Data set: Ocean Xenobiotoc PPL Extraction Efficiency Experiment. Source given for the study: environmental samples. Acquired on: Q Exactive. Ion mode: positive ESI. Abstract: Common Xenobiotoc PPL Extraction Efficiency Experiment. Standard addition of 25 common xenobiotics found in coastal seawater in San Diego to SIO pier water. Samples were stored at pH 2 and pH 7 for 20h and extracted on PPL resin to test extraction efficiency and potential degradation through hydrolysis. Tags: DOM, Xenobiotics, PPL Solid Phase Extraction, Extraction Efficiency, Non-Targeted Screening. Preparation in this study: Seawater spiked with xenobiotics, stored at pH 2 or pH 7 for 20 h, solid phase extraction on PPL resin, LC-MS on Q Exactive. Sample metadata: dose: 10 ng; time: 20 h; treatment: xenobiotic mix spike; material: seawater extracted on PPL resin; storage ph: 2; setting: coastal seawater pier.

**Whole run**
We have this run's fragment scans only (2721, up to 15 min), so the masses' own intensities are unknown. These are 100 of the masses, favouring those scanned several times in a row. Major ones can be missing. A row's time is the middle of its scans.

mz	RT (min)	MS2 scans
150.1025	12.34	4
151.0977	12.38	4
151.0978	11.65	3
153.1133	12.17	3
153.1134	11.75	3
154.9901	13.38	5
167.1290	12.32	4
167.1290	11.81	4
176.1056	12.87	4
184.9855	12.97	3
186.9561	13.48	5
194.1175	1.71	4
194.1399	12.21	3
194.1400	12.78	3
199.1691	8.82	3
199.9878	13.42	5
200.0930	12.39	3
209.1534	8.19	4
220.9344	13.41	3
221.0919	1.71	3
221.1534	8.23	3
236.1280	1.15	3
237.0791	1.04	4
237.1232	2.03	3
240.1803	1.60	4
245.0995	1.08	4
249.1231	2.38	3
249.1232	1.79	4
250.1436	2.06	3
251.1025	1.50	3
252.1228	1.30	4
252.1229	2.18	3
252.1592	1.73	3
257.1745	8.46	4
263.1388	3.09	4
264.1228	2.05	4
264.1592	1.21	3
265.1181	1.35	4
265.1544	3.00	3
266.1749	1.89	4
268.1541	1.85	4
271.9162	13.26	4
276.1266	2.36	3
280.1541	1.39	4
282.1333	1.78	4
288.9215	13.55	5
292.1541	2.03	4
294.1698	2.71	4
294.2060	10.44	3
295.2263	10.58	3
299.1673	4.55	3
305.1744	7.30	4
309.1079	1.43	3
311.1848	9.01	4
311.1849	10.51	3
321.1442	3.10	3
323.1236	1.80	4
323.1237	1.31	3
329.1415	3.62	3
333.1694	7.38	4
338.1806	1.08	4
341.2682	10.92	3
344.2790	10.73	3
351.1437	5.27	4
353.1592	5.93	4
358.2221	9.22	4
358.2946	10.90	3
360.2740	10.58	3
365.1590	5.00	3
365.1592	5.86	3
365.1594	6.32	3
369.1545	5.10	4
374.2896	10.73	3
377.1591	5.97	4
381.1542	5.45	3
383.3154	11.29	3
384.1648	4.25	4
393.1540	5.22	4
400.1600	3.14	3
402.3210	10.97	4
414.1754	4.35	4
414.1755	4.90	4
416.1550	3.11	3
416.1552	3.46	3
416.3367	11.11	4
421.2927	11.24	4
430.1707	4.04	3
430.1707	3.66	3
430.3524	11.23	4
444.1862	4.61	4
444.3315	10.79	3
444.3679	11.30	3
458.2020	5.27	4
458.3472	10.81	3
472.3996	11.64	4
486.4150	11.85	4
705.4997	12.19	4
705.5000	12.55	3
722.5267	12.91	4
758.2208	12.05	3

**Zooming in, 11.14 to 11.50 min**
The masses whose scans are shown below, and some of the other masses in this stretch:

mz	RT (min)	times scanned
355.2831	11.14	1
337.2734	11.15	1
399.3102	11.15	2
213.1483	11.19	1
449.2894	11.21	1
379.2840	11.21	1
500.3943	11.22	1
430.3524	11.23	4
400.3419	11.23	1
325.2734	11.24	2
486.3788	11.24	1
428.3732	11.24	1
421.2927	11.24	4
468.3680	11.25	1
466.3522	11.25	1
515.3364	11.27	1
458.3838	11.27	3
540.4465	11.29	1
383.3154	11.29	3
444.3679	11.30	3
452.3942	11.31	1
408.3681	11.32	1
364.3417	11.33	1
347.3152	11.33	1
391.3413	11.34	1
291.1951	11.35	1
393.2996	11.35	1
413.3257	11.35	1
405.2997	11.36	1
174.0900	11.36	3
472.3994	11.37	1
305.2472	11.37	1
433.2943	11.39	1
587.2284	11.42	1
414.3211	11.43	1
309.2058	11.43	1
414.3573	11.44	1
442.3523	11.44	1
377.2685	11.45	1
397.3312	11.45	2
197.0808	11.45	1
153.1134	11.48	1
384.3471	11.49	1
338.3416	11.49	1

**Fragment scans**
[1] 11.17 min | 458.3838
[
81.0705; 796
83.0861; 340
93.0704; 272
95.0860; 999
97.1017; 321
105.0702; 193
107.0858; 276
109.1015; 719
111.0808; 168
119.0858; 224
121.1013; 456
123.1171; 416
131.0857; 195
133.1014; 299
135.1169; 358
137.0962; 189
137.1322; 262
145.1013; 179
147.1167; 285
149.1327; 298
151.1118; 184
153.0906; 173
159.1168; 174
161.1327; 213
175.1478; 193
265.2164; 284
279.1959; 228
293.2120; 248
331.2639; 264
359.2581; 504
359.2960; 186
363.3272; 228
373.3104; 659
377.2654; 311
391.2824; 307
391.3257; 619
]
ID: C26H52NO5+; most likely C26H48O5 as [M+NH4]+. No structure assigned. (p = 0.94).
Annotated peaks:
373.3104 C25H41O2+
363.3272 C24H43O2+
359.2960 C24H39O2+
175.1478 C13H19+
161.1327 C12H17+
159.1168 C12H15+
153.0906 C9H13O2+
151.1118 C10H15O+
149.1327 C11H17+
147.1167 C11H15+
145.1013 C11H13+
137.1322 C10H17+
137.0962 C9H13O+
135.1169 C10H15+
131.0857 C10H11+
123.1171 C9H15+
119.0858 C9H11+
111.0808 C7H11O+
109.1015 C8H13+
107.0858 C8H11+
105.0702 C8H9+
97.1017 C7H13+
95.0860 C7H11+
93.0704 C7H9+
83.0861 C6H11+
81.0705 C6H9+

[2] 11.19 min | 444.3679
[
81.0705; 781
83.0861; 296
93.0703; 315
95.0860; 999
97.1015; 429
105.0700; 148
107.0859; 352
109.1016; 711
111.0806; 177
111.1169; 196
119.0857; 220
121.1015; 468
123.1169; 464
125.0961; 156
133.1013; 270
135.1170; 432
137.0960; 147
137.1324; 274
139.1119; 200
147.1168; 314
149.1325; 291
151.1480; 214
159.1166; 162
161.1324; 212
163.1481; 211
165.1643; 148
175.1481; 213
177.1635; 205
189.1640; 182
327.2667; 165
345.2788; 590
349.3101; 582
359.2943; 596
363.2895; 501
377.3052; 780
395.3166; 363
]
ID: The ion is C25H50NO5+. (p = 1.00).
Annotated peaks:
395.3166 C24H43O4+
377.3052 C24H41O3+
363.2895 C23H39O3+
359.2943 C24H39O2+
349.3101 C23H41O2+
345.2788 C23H37O2+
189.1640 C14H21+
177.1635 C13H21+
175.1481 C13H19+
165.1643 C12H21+
163.1481 C12H19+
161.1324 C12H17+
159.1166 C12H15+
151.1480 C11H19+
149.1325 C11H17+
147.1168 C11H15+
139.1119 C9H15O+
137.1324 C10H17+
137.0960 C9H13O+
135.1170 C10H15+
125.0961 C8H13O+
123.1169 C9H15+
119.0857 C9H11+
111.1169 C8H15+
111.0806 C7H11O+
109.1016 C8H13+
107.0859 C8H11+
105.0700 C8H9+
97.1015 C7H13+
95.0860 C7H11+
93.0703 C7H9+
83.0861 C6H11+
81.0705 C6H9+

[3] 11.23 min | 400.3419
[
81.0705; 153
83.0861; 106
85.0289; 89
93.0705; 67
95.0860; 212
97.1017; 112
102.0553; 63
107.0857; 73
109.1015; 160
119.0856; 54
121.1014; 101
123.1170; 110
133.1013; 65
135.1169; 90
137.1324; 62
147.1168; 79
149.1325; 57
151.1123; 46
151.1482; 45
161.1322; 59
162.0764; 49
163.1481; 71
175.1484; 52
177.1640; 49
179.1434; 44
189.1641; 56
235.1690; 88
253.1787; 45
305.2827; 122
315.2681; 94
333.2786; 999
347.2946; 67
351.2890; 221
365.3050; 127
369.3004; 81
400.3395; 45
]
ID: A weak lead: FA 22:2;O2 methyl ester, C23H42O4, [M+NH4]+. (p = 0.50).
Annotated peaks:
400.3395 C23H46NO4+ precursor
369.3004 C22H41O4+ loss of CH5N
365.3050 C23H41O3+ loss of H2O + NH3
347.2946 C23H39O2+ loss of 2 H2O + NH3
333.2786 C22H37O2+
315.2681 C22H35O+
189.1641 C14H21+
179.1434 C12H19O+
177.1640 C13H21+
175.1484 C13H19+
163.1481 C12H19+
162.0764 C6H12NO4+
161.1322 C12H17+
151.1482 C11H19+
151.1123 C10H15O+
149.1325 C11H17+
147.1168 C11H15+
137.1324 C10H17+
135.1169 C10H15+
123.1170 C9H15+
119.0856 C9H11+
109.1015 C8H13+
107.0857 C8H11+
97.1017 C7H13+
95.0860 C7H11+
93.0705 C7H9+
85.0289 C4H5O2+
83.0861 C6H11+
81.0705 C6H9+

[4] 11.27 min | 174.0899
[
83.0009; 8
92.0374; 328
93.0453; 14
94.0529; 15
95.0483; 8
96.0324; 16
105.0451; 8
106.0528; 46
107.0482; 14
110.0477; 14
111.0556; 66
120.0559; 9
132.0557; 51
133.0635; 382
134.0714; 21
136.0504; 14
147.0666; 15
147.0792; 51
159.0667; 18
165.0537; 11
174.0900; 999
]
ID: Losses from the precursor: HCN to 147.0792. By mass alone: 134.0714 C7H8N3+, 132.0557 C7H6N3+. No formula scored well. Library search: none.

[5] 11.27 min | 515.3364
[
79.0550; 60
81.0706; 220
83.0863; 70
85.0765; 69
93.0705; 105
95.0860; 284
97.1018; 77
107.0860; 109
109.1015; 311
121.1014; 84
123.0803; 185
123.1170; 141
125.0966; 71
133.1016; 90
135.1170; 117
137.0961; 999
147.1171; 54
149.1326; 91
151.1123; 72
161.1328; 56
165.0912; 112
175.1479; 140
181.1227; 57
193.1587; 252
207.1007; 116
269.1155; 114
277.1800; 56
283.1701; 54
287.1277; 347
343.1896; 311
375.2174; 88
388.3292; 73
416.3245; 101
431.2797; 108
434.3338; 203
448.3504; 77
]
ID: Tentative composition C31H47O6+. (p = 0.81).
Annotated peaks:
431.2797 C26H39O5+ loss of C5H8O
375.2174 C22H31O5+
287.1277 C17H19O4+
283.1701 C19H23O2+
277.1800 C17H25O3+
193.1587 C13H21O+
181.1227 C11H17O2+
175.1479 C13H19+
165.0912 C10H13O2+
161.1328 C12H17+
151.1123 C10H15O+
149.1326 C11H17+
147.1171 C11H15+
137.0961 C9H13O+
135.1170 C10H15+
125.0966 C8H13O+
123.1170 C9H15+
123.0803 C8H11O+
109.1015 C8H13+
107.0860 C8H11+
97.1018 C7H13+
95.0860 C7H11+
93.0705 C7H9+
83.0863 C6H11+
81.0706 C6H9+
79.0550 C6H7+

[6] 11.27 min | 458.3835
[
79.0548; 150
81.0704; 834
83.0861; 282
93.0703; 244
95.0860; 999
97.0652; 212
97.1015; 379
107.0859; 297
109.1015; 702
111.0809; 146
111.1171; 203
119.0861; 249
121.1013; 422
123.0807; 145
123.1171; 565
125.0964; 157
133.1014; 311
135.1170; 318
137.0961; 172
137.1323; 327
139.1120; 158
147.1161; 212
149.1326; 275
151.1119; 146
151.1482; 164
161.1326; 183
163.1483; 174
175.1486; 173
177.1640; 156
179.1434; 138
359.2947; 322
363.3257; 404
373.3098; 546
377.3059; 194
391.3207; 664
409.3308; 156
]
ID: The ion is C26H52NO5+. (p = 1.00).
Annotated peaks:
391.3207 C25H43O3+
377.3059 C24H41O3+
373.3098 C25H41O2+
363.3257 C24H43O2+
359.2947 C24H39O2+
179.1434 C12H19O+
177.1640 C13H21+
175.1486 C13H19+
163.1483 C12H19+
161.1326 C12H17+
151.1482 C11H19+
151.1119 C10H15O+
149.1326 C11H17+
139.1120 C9H15O+
137.1323 C10H17+
137.0961 C9H13O+
135.1170 C10H15+
125.0964 C8H13O+
123.1171 C9H15+
123.0807 C8H11O+
119.0861 C9H11+
111.1171 C8H15+
111.0809 C7H11O+
109.1015 C8H13+
107.0859 C8H11+
97.1015 C7H13+
97.0652 C6H9O+
95.0860 C7H11+
93.0703 C7H9+
83.0861 C6H11+
81.0704 C6H9+
79.0548 C6H7+

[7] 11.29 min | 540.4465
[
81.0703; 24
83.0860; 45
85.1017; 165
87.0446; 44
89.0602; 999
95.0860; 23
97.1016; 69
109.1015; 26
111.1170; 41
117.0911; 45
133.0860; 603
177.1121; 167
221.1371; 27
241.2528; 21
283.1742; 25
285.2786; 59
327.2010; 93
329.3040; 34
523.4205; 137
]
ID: [M+NH4]+ of C28H58O8; a weak lead is CCCCCCCCCCCCCCOCCOCCOCCOCCOCCOCCOCCO or something close to it. (p = 0.52).
Annotated peaks:
523.4205 C28H59O8+ loss of NH3
285.2786 C18H37O2+
117.0911 C6H13O2+
111.1170 C8H15+
97.1016 C7H13+
87.0446 C4H7O2+
85.1017 C6H13+
83.0860 C6H11+

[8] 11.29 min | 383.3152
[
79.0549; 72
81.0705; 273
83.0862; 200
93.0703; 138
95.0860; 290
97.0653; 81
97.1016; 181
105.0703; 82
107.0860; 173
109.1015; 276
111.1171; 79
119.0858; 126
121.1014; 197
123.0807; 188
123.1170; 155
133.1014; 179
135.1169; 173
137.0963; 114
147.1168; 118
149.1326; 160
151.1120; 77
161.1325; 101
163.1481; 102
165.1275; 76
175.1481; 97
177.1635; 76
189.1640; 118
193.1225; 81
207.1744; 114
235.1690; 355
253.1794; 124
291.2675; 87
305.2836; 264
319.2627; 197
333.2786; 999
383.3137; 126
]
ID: Elutes with scan 3, and the two masses fit one molecule, C23H42O4, as [M+NH4]+ there and [M+H]+ here. That would make the ion C23H43O4+.
Annotated peaks:
383.3137 C23H43O4+ precursor
333.2786 C22H37O2+
253.1794 C15H25O3+
207.1744 C14H23O+
193.1225 C12H17O2+
189.1640 C14H21+
177.1635 C13H21+
175.1481 C13H19+
165.1275 C11H17O+
163.1481 C12H19+
161.1325 C12H17+
151.1120 C10H15O+
149.1326 C11H17+
147.1168 C11H15+
137.0963 C9H13O+
135.1169 C10H15+
123.1170 C9H15+
123.0807 C8H11O+
119.0858 C9H11+
111.1171 C8H15+
109.1015 C8H13+
107.0860 C8H11+
105.0703 C8H9+
97.1016 C7H13+
97.0653 C6H9O+
95.0860 C7H11+
93.0703 C7H9+
83.0862 C6H11+
81.0705 C6H9+
79.0549 C6H7+

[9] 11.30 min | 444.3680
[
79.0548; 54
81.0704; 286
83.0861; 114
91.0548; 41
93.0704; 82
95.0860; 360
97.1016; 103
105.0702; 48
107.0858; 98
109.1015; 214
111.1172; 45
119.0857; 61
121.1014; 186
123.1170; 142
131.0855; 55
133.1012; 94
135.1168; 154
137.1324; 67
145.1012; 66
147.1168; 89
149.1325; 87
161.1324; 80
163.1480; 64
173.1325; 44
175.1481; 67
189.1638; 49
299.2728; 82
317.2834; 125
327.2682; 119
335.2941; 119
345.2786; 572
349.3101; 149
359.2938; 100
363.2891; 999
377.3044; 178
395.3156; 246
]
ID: The ion is C25H50NO5+. (p = 1.00). Likely class: Fatty Acyls.
Annotated peaks:
395.3156 C24H43O4+
363.2891 C23H39O3+
349.3101 C23H41O2+
345.2786 C23H37O2+
327.2682 C23H35O+
189.1638 C14H21+
175.1481 C13H19+
173.1325 C13H17+
163.1480 C12H19+
161.1324 C12H17+
149.1325 C11H17+
147.1168 C11H15+
145.1012 C11H13+
137.1324 C10H17+
135.1168 C10H15+
131.0855 C10H11+
123.1170 C9H15+
119.0857 C9H11+
111.1172 C8H15+
109.1015 C8H13+
107.0858 C8H11+
105.0702 C8H9+
97.1016 C7H13+
95.0860 C7H11+
93.0704 C7H9+
91.0548 C7H7+
83.0861 C6H11+
81.0704 C6H9+
79.0548 C6H7+

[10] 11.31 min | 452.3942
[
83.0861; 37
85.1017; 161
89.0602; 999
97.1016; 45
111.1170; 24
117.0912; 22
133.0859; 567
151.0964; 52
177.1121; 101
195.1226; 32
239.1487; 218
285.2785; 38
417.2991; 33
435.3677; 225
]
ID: Likely CCCCCCCCCCCCCCOCCOCCOCCOCCOCCO or a close isomer (C24H50O6, [M+NH4]+). (p = 0.73). Likely class: Organooxygen compounds.
Annotated peaks:
435.3677 C24H51O6+ loss of NH3
239.1487 C10H23O6+
151.0964 C6H15O4+
97.1016 C7H13+
85.1017 C6H13+

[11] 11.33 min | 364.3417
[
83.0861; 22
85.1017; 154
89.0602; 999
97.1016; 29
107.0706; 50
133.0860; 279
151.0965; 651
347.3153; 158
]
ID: [M+NH4]+ of C20H42O4; a weak lead is 2-[2-(2-tetradecoxyethoxy)ethoxy]ethanol, CCCCCCCCCCCCCCOCCOCCOCCO or something close to it. (p = 0.61). Likely class: Organooxygen compounds.
Annotated peaks:
151.0965 C6H15O4+
107.0706 C4H11O3+
85.1017 C6H13+

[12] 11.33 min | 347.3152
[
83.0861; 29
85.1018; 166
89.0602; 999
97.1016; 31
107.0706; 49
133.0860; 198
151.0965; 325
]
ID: Appears at about the same time as scan 11, and the two masses fit one molecule, C20H42O4, as [M+NH4]+ there and [M+H]+ here. So this ion is probably C20H43O4+.
Annotated peaks:
151.0965 C6H15O4+
107.0706 C4H11O3+
85.1018 C6H13+

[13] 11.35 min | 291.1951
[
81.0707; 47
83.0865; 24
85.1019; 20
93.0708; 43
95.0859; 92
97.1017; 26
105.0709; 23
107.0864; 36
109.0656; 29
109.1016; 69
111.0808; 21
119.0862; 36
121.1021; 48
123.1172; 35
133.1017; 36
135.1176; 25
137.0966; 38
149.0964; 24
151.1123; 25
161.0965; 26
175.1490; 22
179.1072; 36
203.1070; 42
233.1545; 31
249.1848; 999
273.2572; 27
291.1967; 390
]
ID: The ion is C18H27O3+. This ion alone may not settle the call. (p = 0.95).
Annotated peaks:
291.1967 C18H27O3+ precursor
249.1848 C16H25O2+ loss of C2H2O
203.1070 C13H15O2+ loss of C5H12O
109.1016 C8H13+
95.0859 C7H11+
93.0708 C7H9+
81.0707 C6H9+

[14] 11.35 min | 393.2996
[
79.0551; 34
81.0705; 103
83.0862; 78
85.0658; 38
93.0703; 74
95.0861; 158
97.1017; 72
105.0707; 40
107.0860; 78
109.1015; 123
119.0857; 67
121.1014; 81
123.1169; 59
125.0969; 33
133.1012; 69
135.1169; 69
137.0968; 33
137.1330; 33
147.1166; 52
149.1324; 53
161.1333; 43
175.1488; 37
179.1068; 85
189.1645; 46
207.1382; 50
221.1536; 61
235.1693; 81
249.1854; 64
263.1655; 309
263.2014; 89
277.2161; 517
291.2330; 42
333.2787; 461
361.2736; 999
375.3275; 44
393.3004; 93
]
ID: The ion is C24H41O4+. (p = 1.00).
Annotated peaks:
393.3004 C24H41O4+ precursor
361.2736 C23H37O3+ loss of CH4O
333.2787 C22H37O2+ loss of C2H4O2
291.2330 C19H31O2+
277.2161 C18H29O2+
263.2014 C17H27O2+
263.1655 C16H23O3+
249.1854 C16H25O2+
235.1693 C15H23O2+
221.1536 C14H21O2+
207.1382 C13H19O2+
189.1645 C14H21+
179.1068 C11H15O2+
161.1333 C12H17+
149.1324 C11H17+
147.1166 C11H15+
135.1169 C10H15+
123.1169 C9H15+
119.0857 C9H11+
109.1015 C8H13+
107.0860 C8H11+
97.1017 C7H13+
95.0861 C7H11+
93.0703 C7H9+
83.0862 C6H11+
81.0705 C6H9+

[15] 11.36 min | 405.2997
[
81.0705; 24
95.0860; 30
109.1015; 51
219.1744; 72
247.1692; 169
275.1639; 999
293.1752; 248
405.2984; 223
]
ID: Tentative composition C25H41O4+. (p = 0.81).
Annotated peaks:
405.2984 C25H41O4+ precursor
293.1752 C17H25O4+
275.1639 C17H23O3+
247.1692 C16H23O2+
219.1744 C15H23O+
109.1015 C8H13+

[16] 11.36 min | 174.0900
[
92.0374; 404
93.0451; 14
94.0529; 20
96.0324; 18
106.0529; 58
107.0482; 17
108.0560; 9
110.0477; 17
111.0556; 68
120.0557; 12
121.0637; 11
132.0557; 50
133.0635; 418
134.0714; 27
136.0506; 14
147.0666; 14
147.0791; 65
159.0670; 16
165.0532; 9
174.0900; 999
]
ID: Losses from the precursor: HCN to 147.0791. By mass alone: 134.0714 C7H8N3+, 132.0557 C7H6N3+. No formula scored well. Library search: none.

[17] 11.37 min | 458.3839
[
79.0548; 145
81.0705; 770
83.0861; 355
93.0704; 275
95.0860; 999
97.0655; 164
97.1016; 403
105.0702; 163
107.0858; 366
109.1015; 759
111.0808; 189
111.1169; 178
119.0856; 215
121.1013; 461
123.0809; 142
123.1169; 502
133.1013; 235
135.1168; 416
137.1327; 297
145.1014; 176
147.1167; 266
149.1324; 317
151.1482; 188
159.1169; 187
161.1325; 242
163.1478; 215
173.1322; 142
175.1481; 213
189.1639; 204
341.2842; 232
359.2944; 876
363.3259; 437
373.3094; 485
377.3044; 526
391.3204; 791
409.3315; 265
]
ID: C26H52NO5+; most likely C26H48O5 as [M+NH4]+. No structure assigned. (p = 0.98).
Annotated peaks:
409.3315 C25H45O4+
391.3204 C25H43O3+
363.3259 C24H43O2+
359.2944 C24H39O2+
341.2842 C24H37O+
189.1639 C14H21+
175.1481 C13H19+
173.1322 C13H17+
163.1478 C12H19+
161.1325 C12H17+
159.1169 C12H15+
151.1482 C11H19+
149.1324 C11H17+
147.1167 C11H15+
145.1014 C11H13+
137.1327 C10H17+
135.1168 C10H15+
123.1169 C9H15+
123.0809 C8H11O+
119.0856 C9H11+
111.1169 C8H15+
111.0808 C7H11O+
109.1015 C8H13+
107.0858 C8H11+
105.0702 C8H9+
97.1016 C7H13+
97.0655 C6H9O+
95.0860 C7H11+
93.0704 C7H9+
83.0861 C6H11+
81.0705 C6H9+
79.0548 C6H7+

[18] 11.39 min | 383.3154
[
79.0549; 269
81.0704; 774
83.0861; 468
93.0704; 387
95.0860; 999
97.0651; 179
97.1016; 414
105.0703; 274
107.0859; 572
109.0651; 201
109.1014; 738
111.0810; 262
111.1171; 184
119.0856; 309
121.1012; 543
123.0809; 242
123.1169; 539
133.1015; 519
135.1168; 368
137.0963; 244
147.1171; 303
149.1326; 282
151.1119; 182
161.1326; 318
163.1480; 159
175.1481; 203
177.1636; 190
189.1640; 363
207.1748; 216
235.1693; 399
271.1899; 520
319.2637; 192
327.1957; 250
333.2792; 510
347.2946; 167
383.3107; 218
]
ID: Appears at about the same time as scan 3, and the two masses fit one molecule, C23H42O4, as [M+NH4]+ there and [M+H]+ here. That would make the ion C23H43O4+.
Annotated peaks:
347.2946 C23H39O2+ loss of 2 H2O
333.2792 C22H37O2+
319.2637 C21H35O2+
207.1748 C14H23O+
189.1640 C14H21+
177.1636 C13H21+
175.1481 C13H19+
163.1480 C12H19+
161.1326 C12H17+
151.1119 C10H15O+
149.1326 C11H17+
147.1171 C11H15+
137.0963 C9H13O+
135.1168 C10H15+
123.1169 C9H15+
123.0809 C8H11O+
119.0856 C9H11+
111.1171 C8H15+
111.0810 C7H11O+
109.1014 C8H13+
109.0651 C7H9O+
107.0859 C8H11+
105.0703 C8H9+
97.1016 C7H13+
97.0651 C6H9O+
95.0860 C7H11+
93.0704 C7H9+
83.0861 C6H11+
81.0704 C6H9+
79.0549 C6H7+

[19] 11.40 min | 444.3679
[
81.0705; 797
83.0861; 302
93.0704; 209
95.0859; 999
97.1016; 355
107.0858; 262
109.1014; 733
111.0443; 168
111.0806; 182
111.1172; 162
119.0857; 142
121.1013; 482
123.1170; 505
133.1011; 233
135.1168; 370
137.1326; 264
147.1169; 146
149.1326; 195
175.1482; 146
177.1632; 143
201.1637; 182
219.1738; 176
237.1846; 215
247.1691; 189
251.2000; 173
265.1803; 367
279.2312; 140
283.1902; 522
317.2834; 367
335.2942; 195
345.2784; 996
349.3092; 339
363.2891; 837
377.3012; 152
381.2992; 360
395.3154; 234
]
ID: C25H50NO5+; most likely C25H46O5 as [M+NH4]+. No structure assigned. (p = 0.97). Likely class: Fatty Acyls.
Annotated peaks:
395.3154 C24H43O4+
237.1846 C15H25O2+
201.1637 C15H21+
177.1632 C13H21+
175.1482 C13H19+
149.1326 C11H17+
147.1169 C11H15+
137.1326 C10H17+
135.1168 C10H15+
123.1170 C9H15+
119.0857 C9H11+
111.1172 C8H15+
111.0806 C7H11O+
111.0443 C6H7O2+
109.1014 C8H13+
107.0858 C8H11+
97.1016 C7H13+
95.0859 C7H11+
93.0704 C7H9+
83.0861 C6H11+
81.0705 C6H9+

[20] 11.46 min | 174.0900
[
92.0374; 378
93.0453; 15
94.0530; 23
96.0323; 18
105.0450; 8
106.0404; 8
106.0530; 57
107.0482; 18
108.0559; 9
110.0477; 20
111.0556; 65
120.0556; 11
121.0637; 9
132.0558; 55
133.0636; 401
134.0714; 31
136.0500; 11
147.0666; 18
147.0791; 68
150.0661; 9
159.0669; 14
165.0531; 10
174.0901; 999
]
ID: Losses from the precursor: HCN to 147.0791. By mass alone: 134.0714 C7H8N3+, 132.0558 C7H6N3+. No formula scored well. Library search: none.

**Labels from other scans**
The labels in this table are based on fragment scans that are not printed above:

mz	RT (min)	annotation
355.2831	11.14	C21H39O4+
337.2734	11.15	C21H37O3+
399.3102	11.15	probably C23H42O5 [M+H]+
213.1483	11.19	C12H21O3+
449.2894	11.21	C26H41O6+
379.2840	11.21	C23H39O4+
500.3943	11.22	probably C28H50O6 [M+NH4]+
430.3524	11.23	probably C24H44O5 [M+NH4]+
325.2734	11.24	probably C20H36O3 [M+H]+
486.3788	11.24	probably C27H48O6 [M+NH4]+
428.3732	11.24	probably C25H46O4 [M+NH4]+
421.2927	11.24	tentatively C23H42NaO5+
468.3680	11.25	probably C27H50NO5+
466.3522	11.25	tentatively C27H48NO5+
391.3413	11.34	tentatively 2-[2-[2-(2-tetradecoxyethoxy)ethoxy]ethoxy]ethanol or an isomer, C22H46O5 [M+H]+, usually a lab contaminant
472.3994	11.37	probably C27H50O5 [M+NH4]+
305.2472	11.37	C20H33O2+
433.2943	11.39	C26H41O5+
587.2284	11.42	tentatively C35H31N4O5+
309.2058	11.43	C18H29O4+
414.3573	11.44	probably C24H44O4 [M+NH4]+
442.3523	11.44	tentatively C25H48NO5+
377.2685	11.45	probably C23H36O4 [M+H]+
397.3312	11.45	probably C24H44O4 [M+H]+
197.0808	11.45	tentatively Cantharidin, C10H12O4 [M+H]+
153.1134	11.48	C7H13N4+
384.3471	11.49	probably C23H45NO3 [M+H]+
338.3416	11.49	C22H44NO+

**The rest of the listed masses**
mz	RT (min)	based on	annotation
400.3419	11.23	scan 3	tentatively FA 22:2;O2 methyl ester, C23H42O4 [M+NH4]+
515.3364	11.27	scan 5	tentatively C31H47O6+
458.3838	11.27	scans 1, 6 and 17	probably C26H48O5 [M+NH4]+
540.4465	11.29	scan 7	tentatively CCCCCCCCCCCCCCOCCOCCOCCOCCOCCOCCOCCO or an isomer, C28H58O8 [M+NH4]+, usually a lab contaminant
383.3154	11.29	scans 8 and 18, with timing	probably [M+H]+ of the molecule that gives 400.3419 (tentatively FA 22:2;O2 methyl ester)
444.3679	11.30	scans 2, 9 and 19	probably C25H46O5 [M+NH4]+
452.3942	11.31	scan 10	likely CCCCCCCCCCCCCCOCCOCCOCCOCCOCCO or an isomer, C24H50O6 [M+NH4]+, usually a lab contaminant
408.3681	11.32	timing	probably [M+NH4]+ of the molecule that gives 391.3413 (C22H46O5), usually a lab contaminant
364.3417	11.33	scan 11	tentatively 2-[2-(2-tetradecoxyethoxy)ethoxy]ethanol or an isomer, C20H42O4 [M+NH4]+, usually a lab contaminant
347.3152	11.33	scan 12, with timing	probably [M+H]+ of the molecule that gives 364.3417 (tentatively 2-[2-(2-tetradecoxyethoxy)ethoxy]ethanol or an isomer), usually a lab contaminant
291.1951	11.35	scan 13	probably C18H27O3+
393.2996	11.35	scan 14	C24H41O4+
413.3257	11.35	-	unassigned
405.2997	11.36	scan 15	tentatively C25H41O4+
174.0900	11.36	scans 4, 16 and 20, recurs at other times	unassigned (perhaps background, or a peak's tail)
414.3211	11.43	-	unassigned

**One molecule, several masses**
- At 11.23 min, 2 masses probably come from one molecule, tentatively FA 22:2;O2 methyl ester (C23H42O4): 400.3419 [M+NH4]+ and 383.3154 [M+H]+.
- At 11.33 min, 2 masses probably come from one molecule, tentatively 2-[2-(2-tetradecoxyethoxy)ethoxy]ethanol or an isomer (C20H42O4), usually a lab contaminant: 364.3417 [M+NH4]+ and 347.3152 [M+H]+.
- At 11.34 min, 2 masses probably come from one molecule, tentatively 2-[2-[2-(2-tetradecoxyethoxy)ethoxy]ethoxy]ethanol or an isomer (C22H46O5), usually a lab contaminant: 391.3413 [M+H]+ and 408.3681 [M+NH4]+.